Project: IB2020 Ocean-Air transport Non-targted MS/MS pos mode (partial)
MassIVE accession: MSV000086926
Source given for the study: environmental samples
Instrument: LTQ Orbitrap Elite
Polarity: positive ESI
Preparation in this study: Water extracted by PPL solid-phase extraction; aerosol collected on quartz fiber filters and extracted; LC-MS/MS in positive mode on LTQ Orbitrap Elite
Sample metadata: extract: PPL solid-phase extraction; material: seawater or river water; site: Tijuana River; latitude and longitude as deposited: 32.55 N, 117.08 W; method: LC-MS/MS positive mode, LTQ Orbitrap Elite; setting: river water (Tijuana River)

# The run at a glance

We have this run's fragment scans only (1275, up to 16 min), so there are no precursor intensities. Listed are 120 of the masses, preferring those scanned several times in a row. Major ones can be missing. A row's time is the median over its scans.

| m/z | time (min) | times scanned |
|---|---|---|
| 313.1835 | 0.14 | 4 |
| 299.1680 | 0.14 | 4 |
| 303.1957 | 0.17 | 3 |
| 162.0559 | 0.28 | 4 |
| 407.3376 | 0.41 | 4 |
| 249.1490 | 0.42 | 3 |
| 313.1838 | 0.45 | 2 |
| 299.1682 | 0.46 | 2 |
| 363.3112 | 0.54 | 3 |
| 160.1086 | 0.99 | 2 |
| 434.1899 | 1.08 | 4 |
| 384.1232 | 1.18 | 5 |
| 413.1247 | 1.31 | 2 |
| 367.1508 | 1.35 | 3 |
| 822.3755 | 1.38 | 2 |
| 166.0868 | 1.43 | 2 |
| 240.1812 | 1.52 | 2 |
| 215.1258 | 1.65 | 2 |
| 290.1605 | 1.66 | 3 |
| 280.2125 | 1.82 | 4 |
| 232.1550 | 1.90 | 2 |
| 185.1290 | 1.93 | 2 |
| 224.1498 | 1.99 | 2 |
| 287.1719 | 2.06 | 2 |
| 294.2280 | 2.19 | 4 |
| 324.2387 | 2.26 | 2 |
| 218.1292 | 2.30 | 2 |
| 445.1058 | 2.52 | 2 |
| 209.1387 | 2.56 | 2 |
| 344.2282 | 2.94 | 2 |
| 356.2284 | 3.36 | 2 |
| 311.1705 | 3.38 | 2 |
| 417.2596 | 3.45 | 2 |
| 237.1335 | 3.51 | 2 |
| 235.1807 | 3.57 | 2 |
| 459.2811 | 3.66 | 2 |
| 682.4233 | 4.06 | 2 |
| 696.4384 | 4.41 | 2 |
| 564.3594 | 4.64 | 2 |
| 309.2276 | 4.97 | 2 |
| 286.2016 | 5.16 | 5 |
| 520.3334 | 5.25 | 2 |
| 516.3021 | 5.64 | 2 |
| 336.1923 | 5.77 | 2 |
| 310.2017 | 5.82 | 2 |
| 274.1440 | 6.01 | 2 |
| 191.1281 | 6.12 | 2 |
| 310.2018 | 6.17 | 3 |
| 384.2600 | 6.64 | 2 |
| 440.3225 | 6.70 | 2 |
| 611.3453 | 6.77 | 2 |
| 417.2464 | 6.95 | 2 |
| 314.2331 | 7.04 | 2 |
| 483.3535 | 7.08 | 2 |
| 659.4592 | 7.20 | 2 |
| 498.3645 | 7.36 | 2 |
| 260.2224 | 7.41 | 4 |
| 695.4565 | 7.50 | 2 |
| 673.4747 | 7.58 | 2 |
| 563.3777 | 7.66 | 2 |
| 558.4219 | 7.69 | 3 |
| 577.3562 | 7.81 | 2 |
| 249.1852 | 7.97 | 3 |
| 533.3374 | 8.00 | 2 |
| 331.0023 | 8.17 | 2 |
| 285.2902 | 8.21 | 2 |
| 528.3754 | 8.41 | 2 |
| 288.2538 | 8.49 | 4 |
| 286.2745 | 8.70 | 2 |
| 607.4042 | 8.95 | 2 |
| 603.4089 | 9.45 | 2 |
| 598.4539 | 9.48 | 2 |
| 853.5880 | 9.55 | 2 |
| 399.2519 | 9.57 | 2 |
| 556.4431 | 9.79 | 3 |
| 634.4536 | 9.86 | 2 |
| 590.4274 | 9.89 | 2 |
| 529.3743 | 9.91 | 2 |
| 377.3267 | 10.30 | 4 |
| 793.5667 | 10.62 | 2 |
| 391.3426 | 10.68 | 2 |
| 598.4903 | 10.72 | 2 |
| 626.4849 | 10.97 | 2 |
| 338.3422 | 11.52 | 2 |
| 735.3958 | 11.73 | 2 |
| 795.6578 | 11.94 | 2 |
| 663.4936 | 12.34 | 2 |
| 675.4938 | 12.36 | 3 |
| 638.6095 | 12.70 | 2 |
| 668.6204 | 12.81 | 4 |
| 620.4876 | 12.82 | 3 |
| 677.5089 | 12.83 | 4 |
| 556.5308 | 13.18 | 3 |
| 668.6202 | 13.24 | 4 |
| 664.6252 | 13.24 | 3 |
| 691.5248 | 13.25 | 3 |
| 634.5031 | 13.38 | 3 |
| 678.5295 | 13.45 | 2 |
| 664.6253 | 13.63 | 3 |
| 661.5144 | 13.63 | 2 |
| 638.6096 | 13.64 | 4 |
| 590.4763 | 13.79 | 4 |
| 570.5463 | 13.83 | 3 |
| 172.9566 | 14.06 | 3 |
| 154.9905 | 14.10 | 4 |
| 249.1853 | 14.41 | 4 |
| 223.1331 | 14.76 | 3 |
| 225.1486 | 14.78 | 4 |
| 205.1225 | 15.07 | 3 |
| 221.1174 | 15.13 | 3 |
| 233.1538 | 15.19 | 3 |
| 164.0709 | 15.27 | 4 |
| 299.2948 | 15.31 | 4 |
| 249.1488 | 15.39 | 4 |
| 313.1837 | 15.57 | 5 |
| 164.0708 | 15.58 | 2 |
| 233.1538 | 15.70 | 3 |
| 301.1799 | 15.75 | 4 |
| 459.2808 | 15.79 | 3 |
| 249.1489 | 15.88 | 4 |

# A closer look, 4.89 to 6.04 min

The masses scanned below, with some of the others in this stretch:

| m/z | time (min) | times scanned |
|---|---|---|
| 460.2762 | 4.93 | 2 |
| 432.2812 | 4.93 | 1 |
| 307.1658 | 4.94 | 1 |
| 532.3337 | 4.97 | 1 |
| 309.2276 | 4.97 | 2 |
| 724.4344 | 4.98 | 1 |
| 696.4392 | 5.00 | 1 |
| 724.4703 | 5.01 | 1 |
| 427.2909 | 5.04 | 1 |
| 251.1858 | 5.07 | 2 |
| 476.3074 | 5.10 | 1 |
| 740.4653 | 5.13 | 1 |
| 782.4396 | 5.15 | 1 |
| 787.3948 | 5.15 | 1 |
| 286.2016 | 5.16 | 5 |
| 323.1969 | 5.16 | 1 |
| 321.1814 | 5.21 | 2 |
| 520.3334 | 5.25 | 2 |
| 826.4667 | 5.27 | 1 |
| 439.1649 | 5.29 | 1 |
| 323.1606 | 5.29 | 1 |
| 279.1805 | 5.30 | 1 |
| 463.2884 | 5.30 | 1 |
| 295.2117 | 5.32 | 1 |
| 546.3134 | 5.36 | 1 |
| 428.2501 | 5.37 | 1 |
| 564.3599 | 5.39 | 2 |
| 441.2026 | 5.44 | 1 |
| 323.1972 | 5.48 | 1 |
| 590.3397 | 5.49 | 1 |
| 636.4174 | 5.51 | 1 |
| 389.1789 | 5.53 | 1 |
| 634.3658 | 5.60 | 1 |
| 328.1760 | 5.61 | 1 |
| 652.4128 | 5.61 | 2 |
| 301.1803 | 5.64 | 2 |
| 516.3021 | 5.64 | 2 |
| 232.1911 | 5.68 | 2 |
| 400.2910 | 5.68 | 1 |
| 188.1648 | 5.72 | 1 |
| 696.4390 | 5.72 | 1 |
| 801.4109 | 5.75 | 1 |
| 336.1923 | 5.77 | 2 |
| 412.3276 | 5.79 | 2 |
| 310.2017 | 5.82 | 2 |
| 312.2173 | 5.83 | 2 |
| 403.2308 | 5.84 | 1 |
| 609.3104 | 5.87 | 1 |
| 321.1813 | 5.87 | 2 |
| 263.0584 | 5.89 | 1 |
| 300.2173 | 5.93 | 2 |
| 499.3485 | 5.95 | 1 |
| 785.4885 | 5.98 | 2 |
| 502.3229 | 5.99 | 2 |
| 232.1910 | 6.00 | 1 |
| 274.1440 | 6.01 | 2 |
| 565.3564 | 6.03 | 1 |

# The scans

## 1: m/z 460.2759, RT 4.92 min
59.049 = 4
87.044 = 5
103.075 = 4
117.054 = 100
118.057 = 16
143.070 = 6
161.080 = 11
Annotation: Likely formula C19H38O11 ([M+NH4]+, ion C19H42NO11+). (p = 0.97). Class: Carboxylic acids and derivatives.
Peak formulas, by exact mass: 161.080: C7H13O4+; 143.070: C7H11O3+; 117.054: C5H9O3+; 103.075: C5H11O2+; 87.044: C4H7O2+; 59.049: C3H7O+
Ranked candidates for C19H38O11 [M+NH4]+: 0.16 COC(=O)COCCOCCOCCOCCOCCOCCOCCOCCO; 0.06 O=C(O)CCOCCOCCOCCOCCOCCOCCOCCOCCO; 0.78 other

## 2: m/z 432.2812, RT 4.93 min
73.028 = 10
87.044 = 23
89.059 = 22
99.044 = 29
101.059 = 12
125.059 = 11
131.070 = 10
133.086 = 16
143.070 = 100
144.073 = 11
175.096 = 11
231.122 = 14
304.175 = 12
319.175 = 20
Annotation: Tentatively Nonaethylene glycol, OCCOCCOCCOCCOCCOCCOCCOCCOCCO or a related isomer (C18H38O10, [M+NH4]+). (p = 0.55).
Peak formulas, by exact mass: 319.175: C15H27O7+; 231.122: C11H19O5+; 175.096: C8H15O4+; 143.070: C7H11O3+; 133.086: C6H13O3+; 131.070: C6H11O3+; 125.059: C7H9O2+; 101.059: C5H9O2+; 99.044: C5H7O2+; 89.059: C4H9O2+; 87.044: C4H7O2+; 73.028: C3H5O2+
Ranked candidates for C18H38O10 [M+NH4]+: 0.25 Nonaethylene glycol, OCCOCCOCCOCCOCCOCCOCCOCCOCCO; 0.75 other

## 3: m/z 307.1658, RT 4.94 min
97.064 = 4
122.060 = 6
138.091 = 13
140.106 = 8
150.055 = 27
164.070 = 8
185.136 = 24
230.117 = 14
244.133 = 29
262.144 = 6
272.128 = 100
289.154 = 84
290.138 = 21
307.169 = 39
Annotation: Ion formula C16H23N2O4+; adduct and structure open. (p = 0.98).
Peak formulas, by exact mass: 290.138: C16H20NO4+ loss of NH3; 289.154: C16H21N2O3+ loss of H2O; 272.128: C16H18NO3+ loss of H2O + NH3; 244.133: C15H18NO2+ loss of CH5NO2; 230.117: C14H16NO2+ loss of C2H7NO2; 164.070: C9H10NO2+ loss of C7H13NO2; 150.055: C8H8NO2+ loss of C8H15NO2; 140.106: C8H14NO+ loss of C8H9NO3; 138.091: C8H12NO+ loss of C8H11NO3; 122.060: C7H8NO+ loss of C9H15NO3; 97.064: C6H9O+

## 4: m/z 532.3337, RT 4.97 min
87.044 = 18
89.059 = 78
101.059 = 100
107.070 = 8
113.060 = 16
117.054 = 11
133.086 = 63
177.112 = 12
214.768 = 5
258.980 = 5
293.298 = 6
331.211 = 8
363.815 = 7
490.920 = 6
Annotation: Likely formula C23H46O12 ([M+NH4]+, ion C23H50NO12+). (p = 0.93).
Peak formulas, by exact mass: 177.112: C8H17O4+; 133.086: C6H13O3+; 117.054: C5H9O3+; 113.060: C6H9O2+; 107.070: C4H11O3+; 101.059: C5H9O2+; 89.059: C4H9O2+; 87.044: C4H7O2+
Ranked candidates for C23H46O12 [M+NH4]+: 0.04 COC(=O)CCCOCCOCCOCCOCCOCCOCCOCCOCCOCCO (in silico); 0.04 CCOC(=O)CCOCCOCCOCCOCCOCCOCCOCCOCCOCCO; 0.03 OCCOCCOCCOCCOCCOCCOCCOCCOCCOCCOCC1CO1; 0.89 other

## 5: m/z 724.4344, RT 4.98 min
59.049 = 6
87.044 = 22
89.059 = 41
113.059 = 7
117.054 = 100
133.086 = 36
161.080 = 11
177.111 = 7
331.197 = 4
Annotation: Likely formula C31H62O17 ([M+NH4]+, ion C31H66NO17+). (p = 0.96). Class: Carboxylic acids and derivatives.
Peak formulas, by exact mass: 177.111: C8H17O4+; 161.080: C7H13O4+; 133.086: C6H13O3+; 117.054: C5H9O3+; 113.059: C6H9O2+; 89.059: C4H9O2+; 87.044: C4H7O2+; 59.049: C3H7O+
Ranked candidates for C31H62O17 [M+NH4]+: 0.44 COC(=O)COCCOCCOCCOCCOCCOCCOCCOCCOCCOCCOCCOCCOCCOCCO; 0.09 O=C(O)CCOCCOCCOCCOCCOCCOCCOCCOCCOCCOCCOCCOCCOCCOCCO; 0.47 other

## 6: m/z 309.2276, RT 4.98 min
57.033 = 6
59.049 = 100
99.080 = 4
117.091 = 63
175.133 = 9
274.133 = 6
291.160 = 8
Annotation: Likely formula C15H32O6 ([M+H]+, ion C15H33O6+). (p = 0.98). Class: Organooxygen compounds.
Peak formulas, by exact mass: 175.133: C9H19O3+ loss of C6H14O3; 117.091: C6H13O2+ loss of C9H20O4; 99.080: C6H11O+; 59.049: C3H7O+; 57.033: C3H5O+

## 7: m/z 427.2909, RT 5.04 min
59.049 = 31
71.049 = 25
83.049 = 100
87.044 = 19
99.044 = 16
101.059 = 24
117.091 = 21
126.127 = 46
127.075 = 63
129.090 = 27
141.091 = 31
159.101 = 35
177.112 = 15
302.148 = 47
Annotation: Likely formula C20H42O9 ([M+H]+, ion C20H43O9+). (p = 0.95). Class: Organooxygen compounds.
Peak formulas, by exact mass: 177.112: C8H17O4+; 159.101: C8H15O3+; 141.091: C8H13O2+; 129.090: C7H13O2+; 127.075: C7H11O2+; 117.091: C6H13O2+; 101.059: C5H9O2+; 99.044: C5H7O2+; 87.044: C4H7O2+; 83.049: C5H7O+; 71.049: C4H7O+; 59.049: C3H7O+
Ranked candidates for C20H42O9 [M+H]+: 0.11 CC(O)COCC(COCC(C)O)(COCC(C)O)COCC(C)OCC(C)O; 0.07 CC(O)COCC(CO)(COCC(C)OCC(C)O)COCC(C)OCC(C)O; 0.82 other

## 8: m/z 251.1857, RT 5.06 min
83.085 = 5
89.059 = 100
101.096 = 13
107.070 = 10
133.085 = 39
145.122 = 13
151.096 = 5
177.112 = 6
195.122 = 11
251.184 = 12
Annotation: Neutral formula C12H26O5 ([M+H]+); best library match Tetraethyleneglycol monobutyl ether, SMILES CCCCOCCOCCOCCOCCO.
Peak formulas, by exact mass: 251.184: C12H27O5+ precursor; 195.122: C8H19O5+ loss of C4H8; 177.112: C8H17O4+ loss of C4H10O; 151.096: C6H15O4+ loss of C6H12O; 145.122: C8H17O2+ loss of C4H10O3; 133.085: C6H13O3+ loss of C6H14O2; 107.070: C4H11O3+ loss of C8H16O2; 101.096: C6H13O+ loss of C6H14O4; 89.059: C4H9O2+ loss of C8H18O3; 83.085: C6H11+

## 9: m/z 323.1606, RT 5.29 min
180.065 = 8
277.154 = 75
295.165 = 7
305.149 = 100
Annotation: Likely formula C16H22N2O5 ([M+H]+, ion C16H23N2O5+). (p = 0.89).
Peak formulas, by exact mass: 305.149: C16H21N2O4+ loss of H2O; 295.165: C15H23N2O4+ loss of CO; 277.154: C15H21N2O3+ loss of CH2O2; 180.065: C9H10NO3+ loss of C7H13NO2

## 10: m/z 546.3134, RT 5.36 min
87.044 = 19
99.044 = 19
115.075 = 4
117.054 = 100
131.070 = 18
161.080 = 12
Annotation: Likely formula C23H44O13 ([M+NH4]+, ion C23H48NO13+). (p = 0.99). Class: Carboxylic acids and derivatives.
Peak formulas, by exact mass: 161.080: C7H13O4+; 131.070: C6H11O3+; 117.054: C5H9O3+; 115.075: C6H11O2+; 99.044: C5H7O2+; 87.044: C4H7O2+
Ranked candidates for C23H44O13 [M+NH4]+: 0.18 COC(=O)CCOCCOCCOCCOCCOCCOCCOCCOCCOCCC(=O)O; 0.06 COC(=O)CCOCCOCCOCCOCCOCCOCCOCCOCCOCC(=O)OC; 0.76 other

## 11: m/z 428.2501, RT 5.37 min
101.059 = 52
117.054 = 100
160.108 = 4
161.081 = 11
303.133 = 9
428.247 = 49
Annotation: Likely formula C18H34O10 ([M+NH4]+, ion C18H38NO10+). (p = 0.91).
Peak formulas, by exact mass: 428.247: C18H38NO10+ precursor; 161.081: C7H13O4+; 117.054: C5H9O3+; 101.059: C5H9O2+
Ranked candidates for C18H34O10 [M+NH4]+: 0.07 COC(=O)COCCOCCOCCOCCOCCOCCOCC(C)=O (in silico); 0.06 CCOC(=O)CCOCCOCCOCCOCCOCCOCC(=O)OC; 0.87 other

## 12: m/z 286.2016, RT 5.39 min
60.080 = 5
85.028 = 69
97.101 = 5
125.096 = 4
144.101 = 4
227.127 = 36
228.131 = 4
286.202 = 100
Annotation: Ion formula C15H28NO4+; adduct and structure open. (p = 1.00). Class: Fatty Acyls.
Peak formulas, by exact mass: 286.202: C15H28NO4+ precursor; 227.127: C12H19O4+ loss of C3H9N; 144.101: C7H14NO2+ loss of C8H14O2; 125.096: C8H13O+ loss of C7H15NO3; 97.101: C7H13+ loss of C8H15NO4; 85.028: C4H5O2+; 60.080: C3H10N+

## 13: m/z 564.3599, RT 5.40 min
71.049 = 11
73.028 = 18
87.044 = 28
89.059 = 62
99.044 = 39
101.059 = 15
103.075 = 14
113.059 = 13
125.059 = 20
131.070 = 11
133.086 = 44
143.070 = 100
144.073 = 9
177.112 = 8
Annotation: Likely formula C24H50O13 ([M+NH4]+, ion C24H54NO13+). (p = 0.94). Class: Organooxygen compounds.
Peak formulas, by exact mass: 177.112: C8H17O4+; 143.070: C7H11O3+; 133.086: C6H13O3+; 131.070: C6H11O3+; 125.059: C7H9O2+; 113.059: C6H9O2+; 103.075: C5H11O2+; 101.059: C5H9O2+; 99.044: C5H7O2+; 89.059: C4H9O2+; 87.044: C4H7O2+; 73.028: C3H5O2+; 71.049: C4H7O+
Ranked candidates for C24H50O13 [M+NH4]+: 0.20 dodecaethylene glycol, OCCOCCOCCOCCOCCOCCOCCOCCOCCOCCOCCOCCO; 0.80 other

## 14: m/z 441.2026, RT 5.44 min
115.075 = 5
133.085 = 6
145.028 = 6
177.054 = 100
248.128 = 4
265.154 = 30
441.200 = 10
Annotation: Likely formula C24H28N2O6 ([M+H]+, ion C24H29N2O6+). (p = 0.98). Class: Cinnamic acids and derivatives.
Peak formulas, by exact mass: 441.200: C24H29N2O6+ precursor; 265.154: C14H21N2O3+ loss of C10H8O3; 248.128: C14H18NO3+ loss of C10H11NO3; 177.054: C10H9O3+; 145.028: C9H5O2+; 115.075: C6H11O2+

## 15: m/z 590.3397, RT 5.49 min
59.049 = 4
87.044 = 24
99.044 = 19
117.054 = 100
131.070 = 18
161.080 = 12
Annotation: Likely formula C25H48O14 ([M+NH4]+, ion C25H52NO14+). (p = 0.97). Class: Carboxylic acids and derivatives.
Peak formulas, by exact mass: 161.080: C7H13O4+; 131.070: C6H11O3+; 117.054: C5H9O3+; 99.044: C5H7O2+; 87.044: C4H7O2+; 59.049: C3H7O+
Ranked candidates for C25H48O14 [M+NH4]+: 0.26 COC(=O)CCOCCOCCOCCOCCOCCOCCOCCOCCOCCOCCC(=O)O; 0.05 CC(=O)OCCOCCOCCOCCOCCOCCOCCOCCOCCOCCOCCC(=O)O; 0.03 COC(=O)CCOCCOCCOCCOCCOCCOCCOCCOCCOCCOCC(=O)OC; 0.66 other

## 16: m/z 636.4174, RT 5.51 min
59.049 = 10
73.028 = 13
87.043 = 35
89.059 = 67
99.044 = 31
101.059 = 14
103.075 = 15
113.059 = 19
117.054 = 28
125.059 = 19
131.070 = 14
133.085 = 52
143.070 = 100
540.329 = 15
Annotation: Ion formula probably C28H62NO14+. This spectrum alone may not be enough to confirm it. (p = 0.72).
Peak formulas, by exact mass: 143.070: C7H11O3+; 133.085: C6H13O3+; 131.070: C6H11O3+; 125.059: C7H9O2+; 117.054: C5H9O3+; 113.059: C6H9O2+; 103.075: C5H11O2+; 101.059: C5H9O2+; 99.044: C5H7O2+; 89.059: C4H9O2+; 87.043: C4H7O2+; 73.028: C3H5O2+; 59.049: C3H7O+

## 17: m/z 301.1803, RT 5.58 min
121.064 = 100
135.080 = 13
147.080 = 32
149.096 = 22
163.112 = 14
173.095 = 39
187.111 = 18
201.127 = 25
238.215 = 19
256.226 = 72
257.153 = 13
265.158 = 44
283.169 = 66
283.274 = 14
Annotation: Likely formula C19H24O3 ([M+H]+, ion C19H25O3+). (p = 0.94).
Peak formulas, by exact mass: 283.169: C19H23O2+ loss of H2O; 265.158: C19H21O+ loss of 2 H2O; 257.153: C17H21O2+ loss of C2H4O; 201.127: C14H17O+ loss of C5H8O2; 187.111: C13H15O+ loss of C6H10O2; 173.095: C12H13O+ loss of C7H12O2; 163.112: C11H15O+ loss of C8H10O2; 149.096: C10H13O+ loss of C9H12O2; 147.080: C10H11O+ loss of C9H14O2; 135.080: C9H11O+ loss of C10H14O2; 121.064: C8H9O+ loss of C11H16O2
Ranked candidates for C19H24O3 [M+H]+: 0.19 CC12C=CC(=O)C=C1CCC1C2C(O)CC2(C)C(=O)CCC12; 0.07 Testolactone, CC12CCC3C(CCC4=CC(=O)C=CC43C)C1CCC(=O)O2; 0.06 14-Hydroxyandrosta-1,4-diene-3,17-dione, CC12C=CC(=O)C=C1CCC1C2CCC2(C)C(=O)CCC12O; 0.03 CC12C=CC(=O)C=C1CCC1C2CC(O)C2(C)C(=O)CCC12; 0.65 other

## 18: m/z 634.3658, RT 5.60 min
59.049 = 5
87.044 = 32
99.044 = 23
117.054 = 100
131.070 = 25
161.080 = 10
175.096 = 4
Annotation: Likely formula C27H52O15 ([M+NH4]+, ion C27H56NO15+). (p = 0.98). Class: Carboxylic acids and derivatives.
Peak formulas, by exact mass: 175.096: C8H15O4+; 161.080: C7H13O4+; 131.070: C6H11O3+; 117.054: C5H9O3+; 99.044: C5H7O2+; 87.044: C4H7O2+; 59.049: C3H7O+
Ranked candidates for C27H52O15 [M+NH4]+: 0.23 COC(=O)CCOCCOCCOCCOCCOCCOCCOCCOCCOCCOCCOCCC(=O)O; 0.20 COC(=O)CCOCCOCCOCCOCCOCCOCCOCCOCCOCCOCCOCC(=O)OC; 0.06 CC(=O)OCCOCCOCCOCCOCCOCCOCCOCCOCCOCCOCCOCCC(=O)O; 0.51 other

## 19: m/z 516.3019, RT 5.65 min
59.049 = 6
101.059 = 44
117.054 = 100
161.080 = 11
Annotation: Likely formula C22H42O12 ([M+NH4]+, ion C22H46NO12+). (p = 0.98). Class: Carboxylic acids and derivatives.
Peak formulas, by exact mass: 161.080: C7H13O4+; 117.054: C5H9O3+; 101.059: C5H9O2+; 59.049: C3H7O+
Ranked candidates for C22H42O12 [M+NH4]+: 0.06 CCOC(=O)CCOCCOCCOCCOCCOCCOCCOCCOCC(=O)OC; 0.05 COC(=O)COCCOCCOCCOCCOCCOCCOCCOCCOCC(C)=O (in silico); 0.03 COC(=O)CCCOCCOCCOCCOCCOCCOCCOCCOCC(=O)OC (in silico); 0.86 other

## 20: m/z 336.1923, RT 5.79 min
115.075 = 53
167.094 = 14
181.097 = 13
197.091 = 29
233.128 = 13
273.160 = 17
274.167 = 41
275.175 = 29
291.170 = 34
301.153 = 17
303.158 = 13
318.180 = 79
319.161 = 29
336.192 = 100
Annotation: Likely formula C17H25N3O4 ([M+H]+, ion C17H26N3O4+). (p = 0.76).
Peak formulas, by exact mass: 336.192: C17H26N3O4+ precursor; 318.180: C17H24N3O3+ loss of H2O; 303.158: C16H21N3O3+•; 301.153: C17H21N2O3+ loss of H2O + NH3; 291.170: C16H23N2O3+ loss of CH3NO; 275.175: C16H23N2O2+ loss of CH3NO2; 274.167: C16H22N2O2+•; 273.160: C16H21N2O2+ loss of CH5NO2; 233.128: C13H17N2O2+ loss of C4H9NO2; 197.091: C9H13N2O3+ loss of C8H13NO; 181.097: C9H13N2O2+ loss of C8H13NO2; 167.094: C9H13NO2+•; 115.075: C6H11O2+

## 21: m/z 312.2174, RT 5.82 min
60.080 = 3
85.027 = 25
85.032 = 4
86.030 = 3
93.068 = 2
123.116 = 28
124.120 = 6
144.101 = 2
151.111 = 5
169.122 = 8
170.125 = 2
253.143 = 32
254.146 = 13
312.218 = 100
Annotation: Fragments are those of a acylcarnitine. Mass fits CAR 10:2, C17H29NO4, as [M+H]+.
Peak formulas, by exact mass: 312.218: C17H30NO4+ precursor; 253.143: C14H21O4+ loss of C3H9N; 169.122: C10H17O2+ loss of C7H13NO2; 151.111: C10H15O+ loss of C7H15NO3; 144.101: C7H14NO2+ loss of C10H16O2; 123.116: C9H15+ loss of C8H15NO4

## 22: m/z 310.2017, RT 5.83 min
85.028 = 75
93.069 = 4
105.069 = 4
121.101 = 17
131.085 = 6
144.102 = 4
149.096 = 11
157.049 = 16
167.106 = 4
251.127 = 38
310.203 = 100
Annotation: Lipid: CAR 10:3 (C17H27NO4, [M+H]+).
Peak formulas, by exact mass: 310.203: C17H28NO4+ precursor; 251.127: C14H19O4+ loss of C3H9N; 167.106: C10H15O2+ loss of C7H13NO2; 157.049: C7H9O4+ loss of C10H19N; 149.096: C10H13O+ loss of C7H15NO3; 144.102: C7H14NO2+ loss of C10H14O2; 131.085: C10H11+ loss of C7H17NO4; 121.101: C9H13+ loss of C8H15NO4; 105.069: C8H9+; 93.069: C7H9+; 85.028: C4H5O2+

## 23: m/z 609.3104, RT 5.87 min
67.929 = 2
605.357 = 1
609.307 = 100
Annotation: Ion formula C26H50NaO14+; adduct and structure open. Another ion of the same compound would help confirm this.

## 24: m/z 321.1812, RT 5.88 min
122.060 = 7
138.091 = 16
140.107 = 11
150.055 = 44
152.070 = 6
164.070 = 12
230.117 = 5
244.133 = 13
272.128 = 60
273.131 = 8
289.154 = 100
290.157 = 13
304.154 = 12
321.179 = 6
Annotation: Likely formula C17H24N2O4 ([M+H]+, ion C17H25N2O4+). (p = 0.86).
Peak formulas, by exact mass: 321.179: C17H25N2O4+ precursor; 304.154: C17H22NO4+ loss of NH3; 289.154: C16H21N2O3+ loss of CH4O; 272.128: C16H18NO3+; 244.133: C15H18NO2+ loss of C2H7NO2; 230.117: C14H16NO2+ loss of C3H9NO2; 164.070: C9H10NO2+ loss of C8H15NO2; 152.070: C8H10NO2+ loss of C9H15NO2; 150.055: C8H8NO2+ loss of C9H17NO2; 140.107: C8H14NO+ loss of C9H11NO3; 138.091: C8H12NO+ loss of C9H13NO3; 122.060: C7H8NO+ loss of C10H17NO3

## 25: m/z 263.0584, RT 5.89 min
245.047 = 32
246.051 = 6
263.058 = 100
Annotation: C13H11ClN2O2, seen as [M+H]+; assigned to Clonixin, Cc1c(Cl)cccc1Nc1ncccc1C(=O)O. (p = 0.94).
Peak formulas, by exact mass: 263.058: C13H12ClN2O2+ precursor; 245.047: C13H10ClN2O+ loss of H2O
Ranked candidates for C13H11ClN2O2 [M+H]+: 0.94 Clonixin, Cc1c(Cl)cccc1Nc1ncccc1C(=O)O; 0.06 other

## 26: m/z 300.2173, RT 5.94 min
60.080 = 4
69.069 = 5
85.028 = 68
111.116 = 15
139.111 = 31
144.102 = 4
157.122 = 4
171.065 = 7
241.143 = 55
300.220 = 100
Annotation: acylcarnitine; CAR 9:1; C16H29NO4; [M+H]+.
Peak formulas, by exact mass: 241.143: C13H21O4+ loss of C3H9N; 171.065: C8H11O4+ loss of C8H19N; 157.122: C9H17O2+ loss of C7H13NO2; 144.102: C7H14NO2+ loss of C9H16O2; 139.111: C9H15O+ loss of C7H15NO3; 111.116: C8H15+ loss of C8H15NO4; 85.028: C4H5O2+; 69.069: C5H9+; 60.080: C3H10N+

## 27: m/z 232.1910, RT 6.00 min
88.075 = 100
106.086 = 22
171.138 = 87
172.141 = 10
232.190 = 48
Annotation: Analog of Lauryl diethanolamide (CCCCCCCCCCCC(=O)N(CCO)CCO); mass difference -56.0626, -C4H8. So [M+H]+ of C12H25NO3. Most simply C4H8 fewer (shorter chain), position undetermined. The scaffold is a hypothesis.
Peak formulas, by exact mass: 232.190: C12H26NO3+ precursor; 171.138: C10H19O2+ loss of C2H7NO; 106.086: C4H12NO2+ loss of C8H14O; 88.075: C4H10NO+ loss of C8H16O2

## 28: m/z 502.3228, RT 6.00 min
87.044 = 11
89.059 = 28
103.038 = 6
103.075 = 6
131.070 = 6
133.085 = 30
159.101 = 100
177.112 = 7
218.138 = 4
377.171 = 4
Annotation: Likely formula C22H44O11 ([M+NH4]+, ion C22H48NO11+). (p = 0.97). Class: Carboxylic acids and derivatives.
Peak formulas, by exact mass: 218.138: C10H20NO4+; 177.112: C8H17O4+; 159.101: C8H15O3+; 133.085: C6H13O3+; 131.070: C6H11O3+; 103.075: C5H11O2+; 103.038: C4H7O3+; 89.059: C4H9O2+; 87.044: C4H7O2+
Ranked candidates for C22H44O11 [M+NH4]+: 0.14 CCCCOC(=O)COCCOCCOCCOCCOCCOCCOCCOCCO (in silico); 0.04 C=COCCOCCOCCOCCOCCOCCOCCOCCOCCOCCO; 0.82 other

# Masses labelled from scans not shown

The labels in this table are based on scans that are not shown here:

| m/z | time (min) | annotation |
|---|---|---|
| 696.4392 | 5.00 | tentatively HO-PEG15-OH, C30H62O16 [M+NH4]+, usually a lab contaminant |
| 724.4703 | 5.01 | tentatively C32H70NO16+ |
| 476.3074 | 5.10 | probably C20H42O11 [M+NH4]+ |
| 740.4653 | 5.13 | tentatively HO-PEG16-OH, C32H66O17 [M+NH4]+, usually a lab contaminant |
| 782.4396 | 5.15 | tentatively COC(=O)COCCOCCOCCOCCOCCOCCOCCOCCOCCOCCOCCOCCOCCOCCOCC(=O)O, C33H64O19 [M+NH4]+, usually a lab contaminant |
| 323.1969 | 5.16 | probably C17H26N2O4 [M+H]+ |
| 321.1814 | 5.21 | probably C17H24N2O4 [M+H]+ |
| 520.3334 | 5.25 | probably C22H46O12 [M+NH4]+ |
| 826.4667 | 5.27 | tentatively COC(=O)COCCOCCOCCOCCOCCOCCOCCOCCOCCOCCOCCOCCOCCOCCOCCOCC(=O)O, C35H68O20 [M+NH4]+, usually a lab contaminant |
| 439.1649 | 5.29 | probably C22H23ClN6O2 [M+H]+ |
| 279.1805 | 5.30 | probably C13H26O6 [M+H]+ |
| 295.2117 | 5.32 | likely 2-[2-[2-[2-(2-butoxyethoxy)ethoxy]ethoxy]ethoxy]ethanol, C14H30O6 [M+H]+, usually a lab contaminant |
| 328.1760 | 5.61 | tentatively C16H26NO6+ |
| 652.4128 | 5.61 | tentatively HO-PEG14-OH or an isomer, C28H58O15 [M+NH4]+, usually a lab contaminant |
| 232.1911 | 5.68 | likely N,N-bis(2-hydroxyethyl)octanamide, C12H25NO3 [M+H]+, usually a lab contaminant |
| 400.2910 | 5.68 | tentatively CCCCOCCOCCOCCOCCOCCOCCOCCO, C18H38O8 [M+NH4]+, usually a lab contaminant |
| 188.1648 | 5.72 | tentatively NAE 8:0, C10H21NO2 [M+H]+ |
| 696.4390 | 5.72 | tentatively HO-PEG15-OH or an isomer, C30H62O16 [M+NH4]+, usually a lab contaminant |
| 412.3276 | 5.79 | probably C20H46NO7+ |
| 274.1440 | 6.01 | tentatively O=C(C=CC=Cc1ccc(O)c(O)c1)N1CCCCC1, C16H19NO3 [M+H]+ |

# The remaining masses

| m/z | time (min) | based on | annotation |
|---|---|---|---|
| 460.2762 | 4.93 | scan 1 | probably C19H38O11 [M+NH4]+ |
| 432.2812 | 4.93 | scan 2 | tentatively Nonaethylene glycol or an isomer, C18H38O10 [M+NH4]+, usually a lab contaminant |
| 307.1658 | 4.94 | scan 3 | C16H23N2O4+ |
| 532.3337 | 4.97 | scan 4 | probably C23H46O12 [M+NH4]+ |
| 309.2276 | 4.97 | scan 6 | probably C15H32O6 [M+H]+ |
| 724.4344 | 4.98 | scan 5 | probably C31H62O17 [M+NH4]+, in a PEG-type series, so probably a contaminant |
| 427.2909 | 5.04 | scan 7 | probably C20H42O9 [M+H]+ |
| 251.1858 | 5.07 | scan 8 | putatively Tetraethyleneglycol monobutyl ether, C12H26O5 [M+H]+, usually a lab contaminant |
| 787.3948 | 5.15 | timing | probably [M+Na]+ of the molecule that gives 782.4396 (C33H64O19), usually a lab contaminant |
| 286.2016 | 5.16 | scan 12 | C15H28NO4+ |
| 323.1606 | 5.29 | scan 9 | probably C16H22N2O5 [M+H]+ |
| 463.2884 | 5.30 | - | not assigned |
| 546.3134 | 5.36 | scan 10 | probably C23H44O13 [M+NH4]+ |
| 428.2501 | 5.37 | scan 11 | probably C18H34O10 [M+NH4]+ |
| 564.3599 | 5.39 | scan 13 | probably C24H50O13 [M+NH4]+ |
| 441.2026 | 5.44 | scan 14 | probably C24H28N2O6 [M+H]+ |
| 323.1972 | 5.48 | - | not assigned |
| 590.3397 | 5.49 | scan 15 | probably C25H48O14 [M+NH4]+ |
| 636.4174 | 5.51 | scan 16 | tentatively C28H62NO14+ |
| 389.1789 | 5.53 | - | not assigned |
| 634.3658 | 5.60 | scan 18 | probably C27H52O15 [M+NH4]+ |
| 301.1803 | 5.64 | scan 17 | probably C19H24O3 [M+H]+ |
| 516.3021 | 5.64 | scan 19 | probably C22H42O12 [M+NH4]+ |
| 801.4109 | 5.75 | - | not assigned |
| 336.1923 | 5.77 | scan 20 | probably C17H25N3O4 [M+H]+ |
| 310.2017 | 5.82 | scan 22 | CAR 10:3, C17H27NO4 [M+H]+ |
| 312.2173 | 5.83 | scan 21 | CAR 10:2, C17H29NO4 [M+H]+ |
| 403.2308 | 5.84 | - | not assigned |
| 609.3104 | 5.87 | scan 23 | probably C26H50NaO14+ |
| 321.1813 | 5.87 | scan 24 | probably C17H24N2O4 [M+H]+ |
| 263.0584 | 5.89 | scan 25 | Clonixin, C13H11ClN2O2 [M+H]+ |
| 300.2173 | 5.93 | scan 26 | CAR 9:1, C16H29NO4 [M+H]+ |
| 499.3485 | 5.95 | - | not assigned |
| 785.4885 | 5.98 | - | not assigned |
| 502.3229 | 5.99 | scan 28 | probably C22H44O11 [M+NH4]+, in a PEG-type series, so probably a contaminant |
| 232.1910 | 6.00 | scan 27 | probably C12H25NO3 [M+H]+ |
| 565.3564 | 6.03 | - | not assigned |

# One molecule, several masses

- At 5.15 min, 2 masses probably come from one molecule, tentatively COC(=O)COCCOCCOCCOCCOCCOCCOCCOCCOCCOCCOCCOCCOCCOCCOCC(=O)O (C33H64O19), usually a lab contaminant: 782.4396 [M+NH4]+ and 787.3948 [M+Na]+.